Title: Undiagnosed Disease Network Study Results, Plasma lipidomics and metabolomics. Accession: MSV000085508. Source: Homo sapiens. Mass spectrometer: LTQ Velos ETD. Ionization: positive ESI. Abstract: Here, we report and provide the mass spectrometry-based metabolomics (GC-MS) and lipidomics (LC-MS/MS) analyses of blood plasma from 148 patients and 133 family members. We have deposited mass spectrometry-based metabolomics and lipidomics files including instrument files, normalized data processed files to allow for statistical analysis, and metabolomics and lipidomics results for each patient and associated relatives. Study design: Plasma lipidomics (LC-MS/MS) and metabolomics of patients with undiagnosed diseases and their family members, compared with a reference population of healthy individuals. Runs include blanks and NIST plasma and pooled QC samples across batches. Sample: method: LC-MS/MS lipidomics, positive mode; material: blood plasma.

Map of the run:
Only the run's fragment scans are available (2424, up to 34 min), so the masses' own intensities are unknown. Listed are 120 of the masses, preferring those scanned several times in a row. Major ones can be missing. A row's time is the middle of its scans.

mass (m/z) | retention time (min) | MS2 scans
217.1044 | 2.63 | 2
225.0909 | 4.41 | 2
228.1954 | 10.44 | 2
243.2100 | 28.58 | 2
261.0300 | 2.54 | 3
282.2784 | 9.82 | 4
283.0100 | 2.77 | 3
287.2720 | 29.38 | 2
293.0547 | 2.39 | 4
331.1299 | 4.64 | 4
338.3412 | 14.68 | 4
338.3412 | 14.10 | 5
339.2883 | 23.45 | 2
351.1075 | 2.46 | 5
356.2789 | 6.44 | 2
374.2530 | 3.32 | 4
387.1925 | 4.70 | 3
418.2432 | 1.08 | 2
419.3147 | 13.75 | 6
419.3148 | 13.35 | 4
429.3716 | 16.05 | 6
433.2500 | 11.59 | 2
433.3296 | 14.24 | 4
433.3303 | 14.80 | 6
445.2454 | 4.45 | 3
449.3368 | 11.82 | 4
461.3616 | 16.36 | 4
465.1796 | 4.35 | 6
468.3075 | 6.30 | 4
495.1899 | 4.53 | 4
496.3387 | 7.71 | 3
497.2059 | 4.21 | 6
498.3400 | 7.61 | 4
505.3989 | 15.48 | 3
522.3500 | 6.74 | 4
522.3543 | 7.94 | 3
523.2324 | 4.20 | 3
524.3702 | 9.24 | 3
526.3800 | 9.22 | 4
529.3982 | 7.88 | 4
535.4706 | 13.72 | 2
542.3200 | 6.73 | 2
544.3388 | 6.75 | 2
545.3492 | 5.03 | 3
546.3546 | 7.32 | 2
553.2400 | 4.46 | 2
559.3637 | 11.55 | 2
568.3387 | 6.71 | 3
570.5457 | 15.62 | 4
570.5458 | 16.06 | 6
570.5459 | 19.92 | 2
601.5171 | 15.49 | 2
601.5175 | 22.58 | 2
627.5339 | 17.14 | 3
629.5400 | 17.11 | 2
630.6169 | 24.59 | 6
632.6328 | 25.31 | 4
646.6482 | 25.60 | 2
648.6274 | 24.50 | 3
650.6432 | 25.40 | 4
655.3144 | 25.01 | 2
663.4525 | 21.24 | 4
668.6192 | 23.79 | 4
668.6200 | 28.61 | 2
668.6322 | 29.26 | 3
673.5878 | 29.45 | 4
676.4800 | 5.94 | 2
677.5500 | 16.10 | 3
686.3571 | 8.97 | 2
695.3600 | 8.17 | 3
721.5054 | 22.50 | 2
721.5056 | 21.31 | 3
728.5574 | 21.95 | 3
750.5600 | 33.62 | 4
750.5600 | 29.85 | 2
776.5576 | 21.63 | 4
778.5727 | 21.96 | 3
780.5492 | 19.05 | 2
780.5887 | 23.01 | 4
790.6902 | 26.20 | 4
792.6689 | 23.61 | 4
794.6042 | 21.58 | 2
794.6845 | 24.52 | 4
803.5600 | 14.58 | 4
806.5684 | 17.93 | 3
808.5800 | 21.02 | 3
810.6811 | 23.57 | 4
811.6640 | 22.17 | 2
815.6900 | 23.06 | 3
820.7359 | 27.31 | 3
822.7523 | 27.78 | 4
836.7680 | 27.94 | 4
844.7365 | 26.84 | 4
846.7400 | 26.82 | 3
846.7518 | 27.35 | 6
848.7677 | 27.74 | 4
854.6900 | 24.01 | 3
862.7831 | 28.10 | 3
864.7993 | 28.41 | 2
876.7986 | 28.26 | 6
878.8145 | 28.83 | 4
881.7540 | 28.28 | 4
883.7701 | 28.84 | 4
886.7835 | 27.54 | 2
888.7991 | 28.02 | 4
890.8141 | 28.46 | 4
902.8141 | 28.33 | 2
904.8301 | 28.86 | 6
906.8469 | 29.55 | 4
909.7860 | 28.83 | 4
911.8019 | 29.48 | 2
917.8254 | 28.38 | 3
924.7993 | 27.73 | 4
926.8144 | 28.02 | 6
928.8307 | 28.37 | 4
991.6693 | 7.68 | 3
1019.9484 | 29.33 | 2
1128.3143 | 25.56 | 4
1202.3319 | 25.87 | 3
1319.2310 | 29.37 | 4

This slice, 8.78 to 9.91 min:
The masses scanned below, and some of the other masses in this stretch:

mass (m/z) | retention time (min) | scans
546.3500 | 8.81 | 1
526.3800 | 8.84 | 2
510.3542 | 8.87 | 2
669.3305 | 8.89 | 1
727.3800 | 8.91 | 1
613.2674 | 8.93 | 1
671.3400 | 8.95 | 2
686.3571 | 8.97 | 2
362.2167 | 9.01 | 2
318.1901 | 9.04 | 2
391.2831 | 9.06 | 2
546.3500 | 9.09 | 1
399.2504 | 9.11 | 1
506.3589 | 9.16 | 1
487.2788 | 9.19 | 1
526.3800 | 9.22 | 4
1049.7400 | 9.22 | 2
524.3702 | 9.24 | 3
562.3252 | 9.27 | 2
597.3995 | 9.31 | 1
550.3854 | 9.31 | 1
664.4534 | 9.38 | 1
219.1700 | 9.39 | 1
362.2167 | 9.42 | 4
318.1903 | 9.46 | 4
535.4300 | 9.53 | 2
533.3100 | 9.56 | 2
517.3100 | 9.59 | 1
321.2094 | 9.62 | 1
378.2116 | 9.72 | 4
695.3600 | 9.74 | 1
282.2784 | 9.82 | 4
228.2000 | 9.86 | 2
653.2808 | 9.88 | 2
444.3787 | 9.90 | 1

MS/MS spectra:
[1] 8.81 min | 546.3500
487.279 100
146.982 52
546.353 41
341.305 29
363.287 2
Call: Probably LPC 18:0, C26H54NO7P, as [M+Na]+.
Fragment ions:
- 146.982 C2H5NaO4P+
- 341.305 C21H41O3+
- 487.279 C23H45NaO7P+ (C3H9N lost)
- 546.353 C26H54NNaO7P+ precursor

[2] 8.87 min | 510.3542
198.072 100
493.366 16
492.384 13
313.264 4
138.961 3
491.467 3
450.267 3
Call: Ion formula probably C25H53NO7P+.

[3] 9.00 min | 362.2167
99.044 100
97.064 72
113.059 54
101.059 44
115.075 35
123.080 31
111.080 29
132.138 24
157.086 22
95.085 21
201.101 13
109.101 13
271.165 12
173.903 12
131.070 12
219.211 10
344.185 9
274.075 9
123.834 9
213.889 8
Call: Composition C17H32NO7+; not identified further.
Fragment ions:
- 95.085 C7H11+
- 97.064 C6H9O+
- 99.044 C5H7O2+
- 101.059 C5H9O2+
- 109.101 C8H13+
- 111.080 C7H11O+
- 113.059 C6H9O2+
- 115.075 C6H11O2+
- 123.080 C8H11O+
- 131.070 C6H11O3+
- 157.086 C8H13O3+

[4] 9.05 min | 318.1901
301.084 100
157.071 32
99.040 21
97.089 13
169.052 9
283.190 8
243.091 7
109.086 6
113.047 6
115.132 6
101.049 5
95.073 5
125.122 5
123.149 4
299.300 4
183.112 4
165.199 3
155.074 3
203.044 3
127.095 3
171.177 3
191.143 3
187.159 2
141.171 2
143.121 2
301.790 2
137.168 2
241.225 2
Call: Composition C15H28NO6+; not identified further. This scan alone may not settle the call. Some main peaks are unassigned, so the spectrum may be mixed.

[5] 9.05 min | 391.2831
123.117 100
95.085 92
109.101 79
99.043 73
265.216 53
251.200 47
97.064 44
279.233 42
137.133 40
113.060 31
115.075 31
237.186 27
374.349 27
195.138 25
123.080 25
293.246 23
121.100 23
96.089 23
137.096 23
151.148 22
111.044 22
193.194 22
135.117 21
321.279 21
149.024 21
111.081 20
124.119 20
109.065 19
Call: Composition C24H39O4+; not identified further.
Fragment ions:
- 95.085 C7H11+
- 97.064 C6H9O+
- 99.043 C5H7O2+
- 109.065 C7H9O+
- 109.101 C8H13+
- 111.044 C6H7O2+
- 111.081 C7H11O+
- 113.060 C6H9O2+
- 115.075 C6H11O2+
- 121.100 C9H13+
- 123.080 C8H11O+
- 123.117 C9H15+
- 135.117 C10H15+
- 137.096 C9H13O+
- 137.133 C10H17+
- 149.024 C8H5O3+
- 151.148 C11H19+
- 193.194 C14H25+ (C10H14O4 lost)
- 195.138 C12H19O2+ (C12H20O2 lost)
- 237.186 C15H25O2+ (C9H14O2 lost)
- 251.200 C16H27O2+ (C8H12O2 lost)
- 265.216 C17H29O2+ (C7H10O2 lost)
- 293.246 C19H33O2+ (C5H6O2 lost)
- 321.279 C21H37O2+ (C3H2O2 lost)

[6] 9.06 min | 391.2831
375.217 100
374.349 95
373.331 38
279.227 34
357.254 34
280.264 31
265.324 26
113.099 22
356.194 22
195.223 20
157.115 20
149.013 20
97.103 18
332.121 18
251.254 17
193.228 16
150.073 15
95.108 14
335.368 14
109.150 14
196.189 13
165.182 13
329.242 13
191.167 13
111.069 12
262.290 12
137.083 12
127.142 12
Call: Ion formula probably C24H39O4+.

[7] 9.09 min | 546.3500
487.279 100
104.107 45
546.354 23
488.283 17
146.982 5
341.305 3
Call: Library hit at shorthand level: LPC 18:0 | C26H54NO7P | [M+Na]+.
Fragment ions:
- 104.107 C5H14NO+
- 146.982 C2H5NaO4P+
- 341.305 C21H41O3+
- 487.279 C23H45NaO7P+ (C3H9N lost)
- 546.354 C26H54NNaO7P+ precursor

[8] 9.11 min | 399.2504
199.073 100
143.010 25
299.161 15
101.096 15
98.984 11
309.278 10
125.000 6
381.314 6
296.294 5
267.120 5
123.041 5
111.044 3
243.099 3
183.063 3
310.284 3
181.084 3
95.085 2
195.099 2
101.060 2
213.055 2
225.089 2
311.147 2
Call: Formula C18H39O7P, ion [M+H]+. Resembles Tri(butoxyethyl)phosphate (C(CCC)OCCOP(=O)(OCCOCCCC)OCCOCCCC) but not peak for peak; possibly an isomer.
Fragment ions:
- 125.000 C2H6O4P+
- 143.010 C2H8O5P+
- 199.073 C6H16O5P+
- 225.089 C8H18O5P+ (C10H22O2 lost)
- 243.099 C8H20O6P+ (C10H20O lost)
- 299.161 C12H28O6P+ (C6H12O lost)

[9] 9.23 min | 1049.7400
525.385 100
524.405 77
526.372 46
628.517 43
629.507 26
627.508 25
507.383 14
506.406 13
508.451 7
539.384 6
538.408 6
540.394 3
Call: Composition C52H109N2O14P2+; not identified further. The selected precursor is its M+2 isotope peak.

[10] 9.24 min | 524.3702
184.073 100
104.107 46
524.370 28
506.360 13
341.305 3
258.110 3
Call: lysophosphatidylcholine; LPC 18:0; C26H54NO7P; [M+H]+.
Fragment ions:
- 104.107 C5H14NO+
- 184.073 C5H15NO4P+
- 506.360 C26H53NO6P+ (H2O lost)
- 524.370 C26H55NO7P+ precursor

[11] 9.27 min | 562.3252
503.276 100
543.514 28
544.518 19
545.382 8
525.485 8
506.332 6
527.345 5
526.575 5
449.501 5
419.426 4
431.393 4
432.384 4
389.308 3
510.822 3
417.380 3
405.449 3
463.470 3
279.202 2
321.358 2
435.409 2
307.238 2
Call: Appears at about the same time as scan 10, and together they fit one molecule, C26H54NO7P, as [M+H]+ there and [M+K]+ here. A weak lead: LPC 18:0, C26H54NO7P, [M+K]+. This scan alone may not settle the call.

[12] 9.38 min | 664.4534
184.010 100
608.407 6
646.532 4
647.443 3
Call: Ion formula probably C34H67NO9P+. This scan alone may not settle the call.

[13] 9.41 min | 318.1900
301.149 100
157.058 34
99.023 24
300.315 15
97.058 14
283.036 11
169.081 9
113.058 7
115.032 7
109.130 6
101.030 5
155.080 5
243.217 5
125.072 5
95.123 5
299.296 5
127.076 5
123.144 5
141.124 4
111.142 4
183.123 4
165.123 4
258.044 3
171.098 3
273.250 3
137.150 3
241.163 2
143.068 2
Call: Composition C15H28NO6+; not identified further. This scan alone may not settle the call.

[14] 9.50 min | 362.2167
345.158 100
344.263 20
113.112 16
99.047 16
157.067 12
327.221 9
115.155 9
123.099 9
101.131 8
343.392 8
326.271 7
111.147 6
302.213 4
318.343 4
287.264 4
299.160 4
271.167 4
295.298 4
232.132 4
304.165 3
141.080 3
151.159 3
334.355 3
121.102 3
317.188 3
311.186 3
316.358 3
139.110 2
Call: Composition C17H32NO7+; not identified further. This scan alone may not settle the call.

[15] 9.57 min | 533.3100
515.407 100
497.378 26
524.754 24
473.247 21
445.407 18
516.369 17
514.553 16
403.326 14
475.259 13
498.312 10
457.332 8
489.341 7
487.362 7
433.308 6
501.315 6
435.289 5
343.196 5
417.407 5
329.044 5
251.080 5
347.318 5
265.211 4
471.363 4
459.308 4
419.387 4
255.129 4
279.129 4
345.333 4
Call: Ion formula probably C30H45O8+. This scan alone may not settle the call. Some main peaks are unassigned, so the spectrum may be mixed.

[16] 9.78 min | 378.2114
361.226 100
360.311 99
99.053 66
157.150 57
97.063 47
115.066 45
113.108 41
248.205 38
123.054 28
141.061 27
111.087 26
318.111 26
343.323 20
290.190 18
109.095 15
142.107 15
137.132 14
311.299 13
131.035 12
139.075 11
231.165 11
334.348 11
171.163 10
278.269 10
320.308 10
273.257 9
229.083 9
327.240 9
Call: Ion formula probably C17H32NO8+. This scan alone may not settle the call.

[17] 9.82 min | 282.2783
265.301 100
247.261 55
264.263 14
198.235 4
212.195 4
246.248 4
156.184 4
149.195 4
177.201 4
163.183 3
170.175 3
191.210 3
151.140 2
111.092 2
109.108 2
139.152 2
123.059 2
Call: Ion formula probably C18H36NO+. Some main peaks are unassigned, so the spectrum may be mixed.

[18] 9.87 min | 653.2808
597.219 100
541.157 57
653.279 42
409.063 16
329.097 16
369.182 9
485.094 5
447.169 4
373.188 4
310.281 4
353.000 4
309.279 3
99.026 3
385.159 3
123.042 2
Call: Level 4: C36H39F3N2O6 | [M+H]+.
Fragment ions:
- 373.188 C22H24F3N2+
- 485.094 C24H16F3N2O6+ (C12H24 lost)
- 541.157 C28H24F3N2O6+ (C8H16 lost)
- 597.219 C32H32F3N2O6+ (C4H8 lost)
- 653.279 C36H40F3N2O6+ precursor

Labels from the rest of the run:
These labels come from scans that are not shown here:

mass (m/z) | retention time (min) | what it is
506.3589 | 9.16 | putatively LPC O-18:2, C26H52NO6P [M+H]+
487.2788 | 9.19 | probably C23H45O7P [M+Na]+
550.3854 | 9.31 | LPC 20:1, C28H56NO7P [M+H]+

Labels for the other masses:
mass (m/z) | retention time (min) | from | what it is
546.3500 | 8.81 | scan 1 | likely LPC 18:0, C26H54NO7P [M+Na]+
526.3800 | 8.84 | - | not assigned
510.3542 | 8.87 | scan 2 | tentatively C25H53NO7P+
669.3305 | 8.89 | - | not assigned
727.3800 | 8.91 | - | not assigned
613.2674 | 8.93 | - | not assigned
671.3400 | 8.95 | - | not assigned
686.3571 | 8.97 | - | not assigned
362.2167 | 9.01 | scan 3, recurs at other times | C17H32NO7+ (perhaps background, or a peak's tail)
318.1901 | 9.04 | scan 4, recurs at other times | probably C15H28NO6+ (the spectrum may be mixed) (perhaps background, or a peak's tail)
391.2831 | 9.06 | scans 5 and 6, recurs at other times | C24H39O4+ (perhaps background, or a peak's tail)
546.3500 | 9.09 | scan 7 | putatively LPC 18:0, C26H54NO7P [M+Na]+
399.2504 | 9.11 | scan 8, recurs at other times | tentatively Tri(butoxyethyl)phosphate or an isomer, C18H39O7P [M+H]+, usually a lab contaminant (perhaps background, or a peak's tail)
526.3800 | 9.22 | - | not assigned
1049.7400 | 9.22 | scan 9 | perhaps an isotope peak of C52H109N2O14P2+
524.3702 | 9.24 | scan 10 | LPC 18:0, C26H54NO7P [M+H]+
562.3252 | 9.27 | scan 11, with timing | probably [M+K]+ of the molecule that gives 524.3702 (LPC 18:0)
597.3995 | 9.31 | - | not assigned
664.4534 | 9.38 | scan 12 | tentatively C34H67NO9P+
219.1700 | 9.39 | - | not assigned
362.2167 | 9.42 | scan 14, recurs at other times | probably C17H32NO7+ (perhaps background, or a peak's tail)
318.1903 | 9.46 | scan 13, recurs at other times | probably C15H28NO6+ (perhaps background, or a peak's tail)
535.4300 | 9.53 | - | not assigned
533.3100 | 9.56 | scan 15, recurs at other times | tentatively C30H45O8+ (the spectrum may be mixed) (perhaps background, or a peak's tail)
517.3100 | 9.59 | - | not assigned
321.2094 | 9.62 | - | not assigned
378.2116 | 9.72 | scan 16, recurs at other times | tentatively C17H32NO8+ (perhaps background, or a peak's tail)
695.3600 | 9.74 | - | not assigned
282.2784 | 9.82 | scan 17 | tentatively C18H36NO+ (the spectrum may be mixed)
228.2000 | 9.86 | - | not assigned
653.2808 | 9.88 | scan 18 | probably C36H39F3N2O6 [M+H]+
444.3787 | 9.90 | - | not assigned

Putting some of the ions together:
- At 9.24 min, 2 masses probably come from one molecule, LPC 18:0 (C26H54NO7P): 524.3702 [M+H]+ and 562.3252 [M+K]+.